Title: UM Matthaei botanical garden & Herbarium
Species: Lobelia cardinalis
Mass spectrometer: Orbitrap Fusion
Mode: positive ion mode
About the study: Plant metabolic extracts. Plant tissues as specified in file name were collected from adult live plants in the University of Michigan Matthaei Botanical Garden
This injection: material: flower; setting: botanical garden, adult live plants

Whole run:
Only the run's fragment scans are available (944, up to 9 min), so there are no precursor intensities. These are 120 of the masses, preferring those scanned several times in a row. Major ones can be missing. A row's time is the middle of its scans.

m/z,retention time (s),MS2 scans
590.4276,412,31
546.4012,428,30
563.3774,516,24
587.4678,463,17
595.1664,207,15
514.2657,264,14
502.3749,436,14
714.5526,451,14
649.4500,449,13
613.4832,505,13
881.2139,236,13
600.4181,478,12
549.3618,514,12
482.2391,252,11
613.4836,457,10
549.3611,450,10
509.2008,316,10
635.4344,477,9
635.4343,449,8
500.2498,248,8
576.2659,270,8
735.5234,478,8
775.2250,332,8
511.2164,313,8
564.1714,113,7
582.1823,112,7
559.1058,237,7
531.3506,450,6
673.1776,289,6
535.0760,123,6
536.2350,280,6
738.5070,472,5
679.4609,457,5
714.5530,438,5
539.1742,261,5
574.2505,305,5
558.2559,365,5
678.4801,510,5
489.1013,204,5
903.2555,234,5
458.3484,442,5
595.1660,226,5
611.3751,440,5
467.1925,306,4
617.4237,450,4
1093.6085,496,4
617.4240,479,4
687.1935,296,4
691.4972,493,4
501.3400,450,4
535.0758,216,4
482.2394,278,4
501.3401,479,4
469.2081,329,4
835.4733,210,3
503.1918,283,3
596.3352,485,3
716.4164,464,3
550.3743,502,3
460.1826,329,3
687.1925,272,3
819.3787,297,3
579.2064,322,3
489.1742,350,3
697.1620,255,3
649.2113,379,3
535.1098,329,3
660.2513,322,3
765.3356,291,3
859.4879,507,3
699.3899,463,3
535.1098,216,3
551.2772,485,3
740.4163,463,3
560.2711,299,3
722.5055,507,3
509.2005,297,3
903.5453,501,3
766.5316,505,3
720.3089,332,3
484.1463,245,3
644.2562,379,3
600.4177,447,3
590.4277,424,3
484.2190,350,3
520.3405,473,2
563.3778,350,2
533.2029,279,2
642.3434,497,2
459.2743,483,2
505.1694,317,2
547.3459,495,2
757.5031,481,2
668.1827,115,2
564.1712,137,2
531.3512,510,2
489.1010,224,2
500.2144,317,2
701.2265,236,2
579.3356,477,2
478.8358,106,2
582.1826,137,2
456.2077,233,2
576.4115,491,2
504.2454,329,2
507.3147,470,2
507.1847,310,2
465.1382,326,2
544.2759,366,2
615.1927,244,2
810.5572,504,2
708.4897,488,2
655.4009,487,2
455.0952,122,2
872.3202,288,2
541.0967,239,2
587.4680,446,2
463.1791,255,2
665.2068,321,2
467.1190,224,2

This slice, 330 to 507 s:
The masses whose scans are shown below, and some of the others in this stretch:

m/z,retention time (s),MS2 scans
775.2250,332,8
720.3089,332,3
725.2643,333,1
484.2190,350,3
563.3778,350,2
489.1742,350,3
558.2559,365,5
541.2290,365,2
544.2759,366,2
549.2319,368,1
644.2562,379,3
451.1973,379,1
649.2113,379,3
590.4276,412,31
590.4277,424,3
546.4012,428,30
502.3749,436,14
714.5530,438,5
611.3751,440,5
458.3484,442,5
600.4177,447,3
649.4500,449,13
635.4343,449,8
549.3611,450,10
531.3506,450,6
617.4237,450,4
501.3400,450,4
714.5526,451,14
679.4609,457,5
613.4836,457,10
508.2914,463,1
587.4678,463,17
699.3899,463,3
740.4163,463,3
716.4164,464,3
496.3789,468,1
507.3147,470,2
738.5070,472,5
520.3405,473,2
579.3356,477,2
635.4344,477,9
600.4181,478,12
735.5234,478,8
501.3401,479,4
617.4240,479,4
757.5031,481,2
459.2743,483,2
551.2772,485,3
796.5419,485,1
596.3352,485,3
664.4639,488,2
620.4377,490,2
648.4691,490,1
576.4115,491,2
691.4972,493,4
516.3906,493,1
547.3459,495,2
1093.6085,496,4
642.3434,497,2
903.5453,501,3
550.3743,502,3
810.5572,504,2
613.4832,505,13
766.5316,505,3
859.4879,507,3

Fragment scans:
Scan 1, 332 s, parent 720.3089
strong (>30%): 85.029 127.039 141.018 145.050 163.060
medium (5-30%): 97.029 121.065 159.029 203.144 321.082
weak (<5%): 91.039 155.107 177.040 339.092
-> By mass alone: 127.039 C6H7O3+, 121.065 C8H9O+, 97.029 C5H5O2+, 85.029 C4H5O2+. Formula candidates: C32H50NO17+ 0.42. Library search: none.

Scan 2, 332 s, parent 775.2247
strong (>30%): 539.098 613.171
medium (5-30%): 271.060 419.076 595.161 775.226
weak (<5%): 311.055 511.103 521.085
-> Neutral losses: C6H10O5 to 613.171, C6H12O6 to 595.161. No confident formula. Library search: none.

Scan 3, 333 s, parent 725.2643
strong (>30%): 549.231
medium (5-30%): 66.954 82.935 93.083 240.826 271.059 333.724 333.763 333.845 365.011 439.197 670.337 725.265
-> Neutral losses: C6H8O6 to 549.231. Formula candidates: C28H46N4O16P+ 0.08. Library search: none.

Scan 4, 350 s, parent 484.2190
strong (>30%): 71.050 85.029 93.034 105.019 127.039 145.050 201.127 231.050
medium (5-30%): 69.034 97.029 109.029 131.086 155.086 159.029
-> C23H34NO10+; most likely C23H30O10 as [M+NH4]+. No structure assigned.
Annotated peaks:
  m/z 231.050 C9H11O7+
  m/z 201.127 C14H17O+
  m/z 159.029 C6H7O5+
  m/z 155.086 C12H11+
  m/z 145.050 C6H9O4+
  m/z 131.086 C10H11+
  m/z 127.039 C6H7O3+
  m/z 109.029 C6H5O2+
  m/z 105.019 C3H5O4+
  m/z 97.029 C5H5O2+
  m/z 93.034 C6H5O+
  m/z 85.029 C4H5O2+
  m/z 71.050 C4H7O+
  m/z 69.034 C4H5O+

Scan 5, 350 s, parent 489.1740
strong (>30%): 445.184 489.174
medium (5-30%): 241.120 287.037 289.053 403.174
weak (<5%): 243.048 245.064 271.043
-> Appears at about the same time as scan 4, and together they fit one molecule, C23H30O10, as [M+NH4]+ there and [M+Na]+ here. The ion is then C23H30NaO10+.
Annotated peaks:
  m/z 489.174 C23H30NaO10+ precursor
  m/z 445.184 C22H30NaO8+ loss of CO2
  m/z 403.174 C20H28NaO7+ loss of C3H2O3
  m/z 289.053 C9H14NaO9+
  m/z 287.037 C9H12NaO9+
  m/z 245.064 C8H14NaO7+
  m/z 243.048 C8H12NaO7+
  m/z 241.120 C14H18NaO2+

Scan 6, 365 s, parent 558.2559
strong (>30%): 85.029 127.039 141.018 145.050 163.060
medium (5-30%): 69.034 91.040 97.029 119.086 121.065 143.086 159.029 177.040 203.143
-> C26H40NO12+; most likely C26H36O12 as [M+NH4]+. No structure assigned. This scan alone may not settle the call.
Annotated peaks:
  m/z 203.143 C14H19O+
  m/z 177.040 C6H9O6+
  m/z 163.060 C6H11O5+
  m/z 159.029 C6H7O5+
  m/z 145.050 C6H9O4+
  m/z 143.086 C11H11+
  m/z 141.018 C6H5O4+
  m/z 127.039 C6H7O3+
  m/z 121.065 C8H9O+
  m/z 119.086 C9H11+
  m/z 97.029 C5H5O2+
  m/z 91.040 C3H7O3+
  m/z 85.029 C4H5O2+
  m/z 69.034 C4H5O+

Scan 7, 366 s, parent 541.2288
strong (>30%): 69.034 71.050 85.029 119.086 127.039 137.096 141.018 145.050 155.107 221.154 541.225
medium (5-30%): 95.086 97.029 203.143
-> Ion formula C26H37O12+; adduct and structure open.
Annotated peaks:
  m/z 541.225 C26H37O12+ precursor
  m/z 221.154 C14H21O2+
  m/z 203.143 C14H19O+
  m/z 155.107 C9H15O2+
  m/z 145.050 C6H9O4+
  m/z 141.018 C6H5O4+
  m/z 137.096 C9H13O+
  m/z 127.039 C6H7O3+
  m/z 119.086 C9H11+
  m/z 97.029 C5H5O2+
  m/z 95.086 C7H11+
  m/z 85.029 C4H5O2+
  m/z 71.050 C4H7O+
  m/z 69.034 C4H5O+

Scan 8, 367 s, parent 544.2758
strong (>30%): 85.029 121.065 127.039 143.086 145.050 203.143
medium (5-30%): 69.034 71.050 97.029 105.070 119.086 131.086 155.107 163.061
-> C26H42NO11+; most likely C26H38O11 as [M+NH4]+. No structure assigned.
Annotated peaks:
  m/z 203.143 C14H19O+
  m/z 163.061 C6H11O5+
  m/z 155.107 C9H15O2+
  m/z 145.050 C6H9O4+
  m/z 143.086 C11H11+
  m/z 131.086 C10H11+
  m/z 127.039 C6H7O3+
  m/z 121.065 C8H9O+
  m/z 119.086 C9H11+
  m/z 105.070 C8H9+
  m/z 97.029 C5H5O2+
  m/z 85.029 C4H5O2+
  m/z 71.050 C4H7O+
  m/z 69.034 C4H5O+

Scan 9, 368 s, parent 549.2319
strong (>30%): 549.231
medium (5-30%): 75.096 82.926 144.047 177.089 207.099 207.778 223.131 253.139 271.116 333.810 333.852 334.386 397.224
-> Elutes with scan 8, and together they fit one molecule, C26H38O11, as [M+NH4]+ there and [M+Na]+ here. So this ion is probably C26H38NaO11+.

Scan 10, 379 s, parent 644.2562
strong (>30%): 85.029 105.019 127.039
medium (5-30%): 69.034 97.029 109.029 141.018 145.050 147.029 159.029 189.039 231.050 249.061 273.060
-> C29H42NO15+; most likely C29H38O15 as [M+NH4]+. No structure assigned.
Annotated peaks:
  m/z 273.060 C11H13O8+
  m/z 249.061 C9H13O8+
  m/z 231.050 C9H11O7+
  m/z 189.039 C7H9O6+
  m/z 159.029 C6H7O5+
  m/z 147.029 C5H7O5+
  m/z 145.050 C6H9O4+
  m/z 141.018 C6H5O4+
  m/z 127.039 C6H7O3+
  m/z 109.029 C6H5O2+
  m/z 105.019 C3H5O4+
  m/z 97.029 C5H5O2+
  m/z 85.029 C4H5O2+
  m/z 69.034 C4H5O+

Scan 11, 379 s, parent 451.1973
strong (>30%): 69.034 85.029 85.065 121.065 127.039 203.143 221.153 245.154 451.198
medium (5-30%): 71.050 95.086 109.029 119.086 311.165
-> Tentative composition C23H31O9+. This scan alone may not settle the call.
Annotated peaks:
  m/z 451.198 C23H31O9+ precursor
  m/z 311.165 C20H23O3+ loss of C3H8O6
  m/z 245.154 C16H21O2+
  m/z 221.153 C14H21O2+
  m/z 203.143 C14H19O+
  m/z 127.039 C6H7O3+
  m/z 121.065 C8H9O+
  m/z 119.086 C9H11+
  m/z 109.029 C6H5O2+
  m/z 95.086 C7H11+
  m/z 85.065 C5H9O+
  m/z 85.029 C4H5O2+
  m/z 71.050 C4H7O+
  m/z 69.034 C4H5O+

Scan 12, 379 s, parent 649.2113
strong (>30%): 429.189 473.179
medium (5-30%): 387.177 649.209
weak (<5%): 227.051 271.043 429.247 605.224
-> Comes out with scan 10, and together they fit one molecule, C29H38O15, as [M+NH4]+ there and [M+Na]+ here. Without that clue: C31H37O15+; most likely C31H36O15 as [M+H]+. No structure assigned. This scan alone may not settle the call.
Annotated peaks:
  m/z 649.209 C31H37O15+ precursor
  m/z 605.224 C30H37O13+ loss of CO2
  m/z 473.179 C25H29O9+ loss of C6H8O6

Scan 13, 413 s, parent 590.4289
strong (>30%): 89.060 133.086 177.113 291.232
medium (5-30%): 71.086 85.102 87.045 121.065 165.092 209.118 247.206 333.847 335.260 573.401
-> [M+NH4]+ of C31H56O9; a weak lead is CCCCCCCCCc1ccc(OCCOCCOCCOCCOCCOCCOCCOCCO)cc1 or something close to it.
Possible structures for C31H56O9 [M+NH4]+ (probability):
  0.42 CCCCCCCCCc1ccc(OCCOCCOCCOCCOCCOCCOCCOCCO)cc1
  0.07 CCCCCCC(C)(C)c1ccc(OCCOCCOCCOCCOCCOCCOCCOCCO)cc1
  0.03 CCC(C)CCC(CC)c1ccc(OCCOCCOCCOCCOCCOCCOCCOCCO)cc1
  0.48 other
Annotated peaks:
  m/z 573.401 C31H57O9+ loss of NH3
  m/z 291.232 C19H31O2+
  m/z 247.206 C17H27O+
  m/z 209.118 C12H17O3+
  m/z 165.092 C10H13O2+
  m/z 121.065 C8H9O+
  m/z 87.045 C4H7O2+
  m/z 85.102 C6H13+
  m/z 71.086 C5H11+

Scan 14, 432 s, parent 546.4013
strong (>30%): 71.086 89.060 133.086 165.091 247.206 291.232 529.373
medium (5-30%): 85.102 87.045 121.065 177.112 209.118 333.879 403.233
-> [M+NH4]+ of C29H52O8; a weak lead is CCCCCCCCCc1ccc(OCCOCCOCCOCCOCCOCCOCCO)cc1 or something close to it.
Possible structures for C29H52O8 [M+NH4]+ (probability):
  0.22 CCCCCCCCCc1ccc(OCCOCCOCCOCCOCCOCCOCCO)cc1
  0.18 CCCCCCC(C)(C)c1ccc(OCCOCCOCCOCCOCCOCCOCCO)cc1
  0.60 other
Annotated peaks:
  m/z 529.373 C29H53O8+ loss of NH3
  m/z 403.233 C20H35O8+ loss of C9H21N
  m/z 291.232 C19H31O2+
  m/z 247.206 C17H27O+
  m/z 209.118 C12H17O3+
  m/z 165.091 C10H13O2+
  m/z 121.065 C8H9O+
  m/z 87.045 C4H7O2+
  m/z 85.102 C6H13+
  m/z 71.086 C5H11+

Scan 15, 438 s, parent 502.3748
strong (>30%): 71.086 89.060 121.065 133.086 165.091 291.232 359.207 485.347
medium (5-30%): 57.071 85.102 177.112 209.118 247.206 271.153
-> C27H52NO7+; most likely C27H48O7 as [M+NH4]+. No structure assigned.
Possible structures for C27H48O7 [M+NH4]+ (probability):
  0.21 CCCCCCC(C)(C)c1ccc(OCCOCCOCCOCCOCCOCCO)cc1
  0.14 CCCCCCCCCc1ccc(OCCOCCOCCOCCOCCOCCO)cc1
  0.65 other
Annotated peaks:
  m/z 485.347 C27H49O7+ loss of NH3
  m/z 359.207 C18H31O7+ loss of C9H21N
  m/z 271.153 C14H23O5+
  m/z 247.206 C17H27O+
  m/z 209.118 C12H17O3+
  m/z 165.091 C10H13O2+
  m/z 121.065 C8H9O+
  m/z 85.102 C6H13+
  m/z 71.086 C5H11+
  m/z 57.071 C4H9+

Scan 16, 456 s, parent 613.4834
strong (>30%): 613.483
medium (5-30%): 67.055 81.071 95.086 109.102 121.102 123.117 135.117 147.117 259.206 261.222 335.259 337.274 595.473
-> C39H65O5+; most likely C39H64O5 as [M+H]+. No structure assigned.
Annotated peaks:
  m/z 613.483 C39H65O5+ precursor
  m/z 595.473 C39H63O4+ loss of H2O
  m/z 337.274 C21H37O3+
  m/z 335.259 C21H35O3+
  m/z 261.222 C18H29O+
  m/z 259.206 C18H27O+
  m/z 147.117 C11H15+
  m/z 135.117 C10H15+
  m/z 123.117 C9H15+
  m/z 121.102 C9H13+
  m/z 109.102 C8H13+
  m/z 95.086 C7H11+
  m/z 81.071 C6H9+
  m/z 67.055 C5H7+

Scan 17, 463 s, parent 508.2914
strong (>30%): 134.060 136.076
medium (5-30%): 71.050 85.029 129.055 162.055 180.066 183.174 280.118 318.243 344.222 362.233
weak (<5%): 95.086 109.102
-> C27H42NO8+; most likely C27H41NO8 as [M+H]+. No structure assigned.
Possible structures for C27H41NO8 [M+H]+ (probability):
  0.19 CCCCCCCCCCCC(=O)NC(=Cc1ccc(OC2OC(C)C(O)C(O)C2O)cc1)C(=O)O (in silico)
  0.81 other
Annotated peaks:
  m/z 362.233 C21H32NO4+ loss of C6H10O4
  m/z 344.222 C21H30NO3+ loss of C6H12O5
  m/z 318.243 C20H32NO2+ loss of C7H10O6
  m/z 280.118 C14H18NO5+
  m/z 183.174 C12H23O+
  m/z 180.066 C9H10NO3+
  m/z 162.055 C9H8NO2+
  m/z 136.076 C8H10NO+
  m/z 134.060 C8H8NO+
  m/z 129.055 C6H9O3+
  m/z 85.029 C4H5O2+
  m/z 71.050 C4H7O+

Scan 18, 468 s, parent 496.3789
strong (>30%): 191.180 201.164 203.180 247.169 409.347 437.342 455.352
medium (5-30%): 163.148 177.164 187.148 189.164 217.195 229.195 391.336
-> Tentative composition C32H50NO3+. Class: Prenol lipids.
Annotated peaks:
  m/z 455.352 C30H47O3+ loss of C2H3N
  m/z 437.342 C30H45O2+ loss of C2H5NO
  m/z 409.347 C29H45O+ loss of C3H5NO2
  m/z 391.336 C29H43+ loss of C3H7NO3
  m/z 247.169 C16H23O2+
  m/z 229.195 C17H25+
  m/z 217.195 C16H25+
  m/z 203.180 C15H23+
  m/z 201.164 C15H21+
  m/z 191.180 C14H23+
  m/z 189.164 C14H21+
  m/z 187.148 C14H19+
  m/z 177.164 C13H21+
  m/z 163.148 C12H19+

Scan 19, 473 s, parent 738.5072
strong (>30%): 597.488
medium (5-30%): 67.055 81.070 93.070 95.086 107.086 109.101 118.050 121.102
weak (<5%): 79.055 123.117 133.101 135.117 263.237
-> Level 3: PE 36:5 | C41H72NO8P | [M+H]+.
Annotated peaks:
  m/z 597.488 C39H65O4+ loss of C2H8NO4P
  m/z 263.237 C18H31O+
  m/z 135.117 C10H15+
  m/z 133.101 C10H13+
  m/z 123.117 C9H15+
  m/z 121.102 C9H13+
  m/z 118.050 C4H8NO3+
  m/z 109.101 C8H13+
  m/z 107.086 C8H11+
  m/z 95.086 C7H11+
  m/z 93.070 C7H9+
  m/z 81.070 C6H9+
  m/z 79.055 C6H7+
  m/z 67.055 C5H7+

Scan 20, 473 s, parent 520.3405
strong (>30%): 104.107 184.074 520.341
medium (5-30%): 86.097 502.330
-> LPC 18:2, C26H50NO7P, [M+H]+; lysophosphatidylcholine by its class-specific fragments.
Annotated peaks:
  m/z 520.341 C26H51NO7P+ precursor
  m/z 502.330 C26H49NO6P+ loss of H2O
  m/z 184.074 C5H15NO4P+
  m/z 104.107 C5H14NO+
  m/z 86.097 C5H12N+

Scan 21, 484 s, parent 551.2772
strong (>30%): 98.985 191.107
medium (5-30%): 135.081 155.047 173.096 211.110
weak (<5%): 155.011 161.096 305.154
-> C29H44O8P+; most likely C29H43O8P as [M+H]+. No structure assigned.
Possible structures for C29H43O8P [M+H]+ (probability):
  0.20 CCCCOP(=O)(OCCCC)OCC(O)COc1ccc(C(C)(C)c2ccc(OCC3CO3)cc2)cc1 (in silico)
  0.80 other
Annotated peaks:
  m/z 211.110 C8H20O4P+
  m/z 191.107 C12H15O2+
  m/z 173.096 C12H13O+
  m/z 155.047 C4H12O4P+
  m/z 135.081 C9H11O+
  m/z 98.985 H4O4P+

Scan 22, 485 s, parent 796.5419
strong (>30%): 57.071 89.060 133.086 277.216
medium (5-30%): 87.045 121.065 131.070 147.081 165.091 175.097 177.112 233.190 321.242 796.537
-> C40H78NO14+; most likely C40H74O14 as [M+NH4]+. No structure assigned.
Possible structures for C40H74O14 [M+NH4]+ (probability):
  0.48 Triton X-100.13, CC(C)(C)CC(C)(C)c1ccc(OCCOCCOCCOCCOCCOCCOCCOCCOCCOCCOCCOCCOCCO)cc1
  0.15 CCCCCCCCc1ccc(OCCOCCOCCOCCOCCOCCOCCOCCOCCOCCOCCOCCOCCO)cc1
  0.37 other
Annotated peaks:
  m/z 796.537 C40H78NO14+ precursor
  m/z 321.242 C20H33O3+
  m/z 277.216 C18H29O2+
  m/z 233.190 C16H25O+
  m/z 177.112 C8H17O4+
  m/z 175.097 C8H15O4+
  m/z 165.091 C10H13O2+
  m/z 147.081 C10H11O+
  m/z 133.086 C6H13O3+
  m/z 131.070 C6H11O3+
  m/z 121.065 C8H9O+
  m/z 89.060 C4H9O2+
  m/z 87.045 C4H7O2+
  m/z 57.071 C4H9+

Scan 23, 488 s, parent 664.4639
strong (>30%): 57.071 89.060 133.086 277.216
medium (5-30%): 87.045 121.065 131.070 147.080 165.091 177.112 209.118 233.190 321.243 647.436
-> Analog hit: Nonoxynol-9 | CCCCCCCCCc1ccc(OCCOCCOCCOCCOCCOCCOCCOCCOCCO)cc1 | [M+NH4]+ | delta +30.0106 | +CH2O. (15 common, 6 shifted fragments) That gives C34H62O11 ([M+NH4]+). The formula is firmer than the structure.
Annotated peaks:
  m/z 647.436 C34H63O11+ loss of NH3
  m/z 321.243 C20H33O3+
  m/z 277.216 C18H29O2+
  m/z 209.118 C12H17O3+
  m/z 177.112 C8H17O4+
  m/z 165.091 C10H13O2+
  m/z 147.080 C10H11O+
  m/z 133.086 C6H13O3+
  m/z 131.070 C6H11O3+
  m/z 121.065 C8H9O+
  m/z 89.060 C4H9O2+
  m/z 87.045 C4H7O2+
  m/z 57.071 C4H9+

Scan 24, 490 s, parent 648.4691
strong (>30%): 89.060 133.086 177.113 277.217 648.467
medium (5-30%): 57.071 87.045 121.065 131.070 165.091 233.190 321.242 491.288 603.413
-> C34H66NO10+; most likely C34H62O10 as [M+NH4]+. No structure assigned. Class: Benzene and substituted derivatives.
Possible structures for C34H62O10 [M+NH4]+ (probability):
  0.19 CCOCCOCCOCCOCCOCCOCCOCCOCCOCCOc1ccc(C(C)(C)CC(C)(C)C)cc1 (in silico)
  0.81 other
Annotated peaks:
  m/z 648.467 C34H66NO10+ precursor
  m/z 603.413 C32H59O10+ loss of C2H7N
  m/z 491.288 C24H43O10+ loss of C10H23N
  m/z 321.242 C20H33O3+
  m/z 277.217 C18H29O2+
  m/z 233.190 C16H25O+
  m/z 165.091 C10H13O2+
  m/z 131.070 C6H11O3+
  m/z 121.065 C8H9O+
  m/z 87.045 C4H7O2+
  m/z 57.071 C4H9+

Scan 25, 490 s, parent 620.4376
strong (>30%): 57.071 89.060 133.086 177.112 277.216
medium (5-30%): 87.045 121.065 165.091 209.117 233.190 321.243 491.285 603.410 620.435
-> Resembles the [M+NH4]+ spectrum of Nonoxynol-9 (CCCCCCCCCc1ccc(OCCOCCOCCOCCOCCOCCOCCOCCOCCO)cc1, m/z 634.4525); the precursor differs by -CH2. (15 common, 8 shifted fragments) So [M+NH4]+ of C32H58O10. Suggests one CH2 fewer (demethylated form or lower homolog). The scaffold is a hypothesis.
Annotated peaks:
  m/z 620.435 C32H62NO10+ precursor
  m/z 603.410 C32H59O10+ loss of NH3
  m/z 491.285 C24H43O10+ loss of C8H19N
  m/z 321.243 C20H33O3+
  m/z 277.216 C18H29O2+
  m/z 233.190 C16H25O+
  m/z 209.117 C12H17O3+
  m/z 177.112 C8H17O4+
  m/z 165.091 C10H13O2+
  m/z 133.086 C6H13O3+
  m/z 121.065 C8H9O+
  m/z 89.060 C4H9O2+
  m/z 87.045 C4H7O2+
  m/z 57.071 C4H9+

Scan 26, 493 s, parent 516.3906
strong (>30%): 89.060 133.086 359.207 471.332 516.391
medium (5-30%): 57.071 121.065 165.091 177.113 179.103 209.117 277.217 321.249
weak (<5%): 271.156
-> C28H54NO7+; most likely C28H50O7 as [M+NH4]+. No structure assigned.
Annotated peaks:
  m/z 516.391 C28H54NO7+ precursor
  m/z 471.332 C26H47O7+ loss of C2H7N
  m/z 359.207 C18H31O7+ loss of C10H23N
  m/z 277.217 C18H29O2+
  m/z 209.117 C12H17O3+
  m/z 165.091 C10H13O2+
  m/z 121.065 C8H9O+
  m/z 57.071 C4H9+

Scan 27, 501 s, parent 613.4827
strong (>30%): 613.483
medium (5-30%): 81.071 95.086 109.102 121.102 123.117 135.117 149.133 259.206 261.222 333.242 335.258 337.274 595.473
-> C39H65O5+; most likely C39H64O5 as [M+H]+. No structure assigned.
Annotated peaks:
  m/z 613.483 C39H65O5+ precursor
  m/z 595.473 C39H63O4+ loss of H2O
  m/z 337.274 C21H37O3+
  m/z 335.258 C21H35O3+
  m/z 333.242 C21H33O3+
  m/z 261.222 C18H29O+
  m/z 259.206 C18H27O+
  m/z 149.133 C11H17+
  m/z 135.117 C10H15+
  m/z 123.117 C9H15+
  m/z 121.102 C9H13+
  m/z 109.102 C8H13+
  m/z 95.086 C7H11+
  m/z 81.071 C6H9+

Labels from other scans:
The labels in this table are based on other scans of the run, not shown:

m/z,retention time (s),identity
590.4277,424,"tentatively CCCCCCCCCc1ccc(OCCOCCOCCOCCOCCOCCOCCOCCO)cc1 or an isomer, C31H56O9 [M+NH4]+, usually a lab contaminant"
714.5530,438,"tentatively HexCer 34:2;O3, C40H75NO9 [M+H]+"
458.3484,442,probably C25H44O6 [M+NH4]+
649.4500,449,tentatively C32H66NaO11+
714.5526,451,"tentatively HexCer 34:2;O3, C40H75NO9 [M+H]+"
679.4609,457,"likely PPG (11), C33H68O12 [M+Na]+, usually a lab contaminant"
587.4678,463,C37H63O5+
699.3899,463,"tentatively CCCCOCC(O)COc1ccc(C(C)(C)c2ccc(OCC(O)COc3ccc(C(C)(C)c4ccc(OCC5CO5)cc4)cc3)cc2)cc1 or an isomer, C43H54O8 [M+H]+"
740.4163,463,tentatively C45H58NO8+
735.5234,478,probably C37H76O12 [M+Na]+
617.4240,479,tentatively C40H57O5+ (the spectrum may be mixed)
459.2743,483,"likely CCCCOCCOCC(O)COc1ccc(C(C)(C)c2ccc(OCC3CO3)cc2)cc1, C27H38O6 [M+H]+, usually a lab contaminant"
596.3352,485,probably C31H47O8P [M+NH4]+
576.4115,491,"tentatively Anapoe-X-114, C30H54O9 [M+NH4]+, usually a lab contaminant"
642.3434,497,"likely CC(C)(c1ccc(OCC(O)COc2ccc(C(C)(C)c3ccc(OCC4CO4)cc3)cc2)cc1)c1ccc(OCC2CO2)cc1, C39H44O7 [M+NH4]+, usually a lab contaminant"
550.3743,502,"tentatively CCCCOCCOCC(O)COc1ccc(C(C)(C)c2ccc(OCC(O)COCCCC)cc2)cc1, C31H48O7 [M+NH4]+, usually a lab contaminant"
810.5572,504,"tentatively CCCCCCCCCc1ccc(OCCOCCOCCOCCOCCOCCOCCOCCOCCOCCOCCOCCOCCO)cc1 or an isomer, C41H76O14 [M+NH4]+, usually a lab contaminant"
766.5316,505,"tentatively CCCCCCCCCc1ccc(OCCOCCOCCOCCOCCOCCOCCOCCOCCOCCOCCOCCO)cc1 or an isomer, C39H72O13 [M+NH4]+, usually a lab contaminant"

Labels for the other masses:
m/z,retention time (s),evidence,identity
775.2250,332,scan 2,unknown
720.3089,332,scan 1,unknown
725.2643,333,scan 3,unknown
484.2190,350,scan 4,probably C23H30O10 [M+NH4]+
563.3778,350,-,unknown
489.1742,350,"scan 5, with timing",probably [M+Na]+ of the molecule that gives 484.2190 (C23H30O10)
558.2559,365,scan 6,probably C26H36O12 [M+NH4]+
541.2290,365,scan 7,C26H37O12+
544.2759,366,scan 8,probably C26H38O11 [M+NH4]+
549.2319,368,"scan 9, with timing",probably [M+Na]+ of the molecule that gives 544.2759 (C26H38O11)
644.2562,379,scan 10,probably C29H38O15 [M+NH4]+
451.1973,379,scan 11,tentatively C23H31O9+
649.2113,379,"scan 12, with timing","probably C31H36O15 [M+H]+, though it may just be [M+Na]+ of the molecule that gives 644.2562 (C29H38O15)"
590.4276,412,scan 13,"tentatively CCCCCCCCCc1ccc(OCCOCCOCCOCCOCCOCCOCCOCCO)cc1 or an isomer, C31H56O9 [M+NH4]+, usually a lab contaminant"
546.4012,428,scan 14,"tentatively CCCCCCCCCc1ccc(OCCOCCOCCOCCOCCOCCOCCO)cc1 or an isomer, C29H52O8 [M+NH4]+, usually a lab contaminant"
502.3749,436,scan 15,probably C27H48O7 [M+NH4]+
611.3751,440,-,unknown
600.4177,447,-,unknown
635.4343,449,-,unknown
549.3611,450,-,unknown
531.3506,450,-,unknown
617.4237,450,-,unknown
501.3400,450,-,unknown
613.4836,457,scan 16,probably C39H64O5 [M+H]+
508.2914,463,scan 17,probably C27H41NO8 [M+H]+
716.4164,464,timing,probably [M+NH4]+ of the molecule that gives 699.3899 (C43H54O8)
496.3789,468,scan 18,tentatively C32H50NO3+
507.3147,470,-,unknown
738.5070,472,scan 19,"PE 36:5, C41H72NO8P [M+H]+"
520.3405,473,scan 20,"LPC 18:2, C26H50NO7P [M+H]+"
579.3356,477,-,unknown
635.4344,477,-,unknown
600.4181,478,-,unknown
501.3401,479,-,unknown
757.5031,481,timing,probably [M+2Na-H]+ of the molecule that gives 735.5234 (C37H76O12)
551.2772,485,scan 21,probably C29H43O8P [M+H]+
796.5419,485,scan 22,"probably C40H74O14 [M+NH4]+, in a PEG-type series, so probably a contaminant"
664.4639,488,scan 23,"probably C34H62O11 [M+NH4]+, in a PEG-type series, so probably a contaminant"
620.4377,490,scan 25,"probably C32H58O10 [M+NH4]+, in a PEG-type series, so probably a contaminant"
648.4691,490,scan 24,probably C34H62O10 [M+NH4]+
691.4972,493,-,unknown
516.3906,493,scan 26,probably C28H50O7 [M+NH4]+
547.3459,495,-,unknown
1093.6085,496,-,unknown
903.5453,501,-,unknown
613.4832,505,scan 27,probably C39H64O5 [M+H]+
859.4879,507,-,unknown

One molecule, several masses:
- At 350 s, 2 masses probably come from one molecule, C23H30O10: 484.2190 [M+NH4]+ and 489.1742 [M+Na]+.
- At 366 s, 2 masses probably come from one molecule, C26H38O11: 544.2759 [M+NH4]+ and 549.2319 [M+Na]+.
- At 463 s, 2 masses probably come from one molecule, tentatively CCCCOCC(O)COc1ccc(C(C)(C)c2ccc(OCC(O)COc3ccc(C(C)(C)c4ccc(OCC5CO5)cc4)cc3)cc2)cc1 or an isomer (C43H54O8): 699.3899 [M+H]+ and 716.4164 [M+NH4]+.
- At 478 s, 2 masses probably come from one molecule, C37H76O12: 735.5234 [M+Na]+ and 757.5031 [M+2Na-H]+.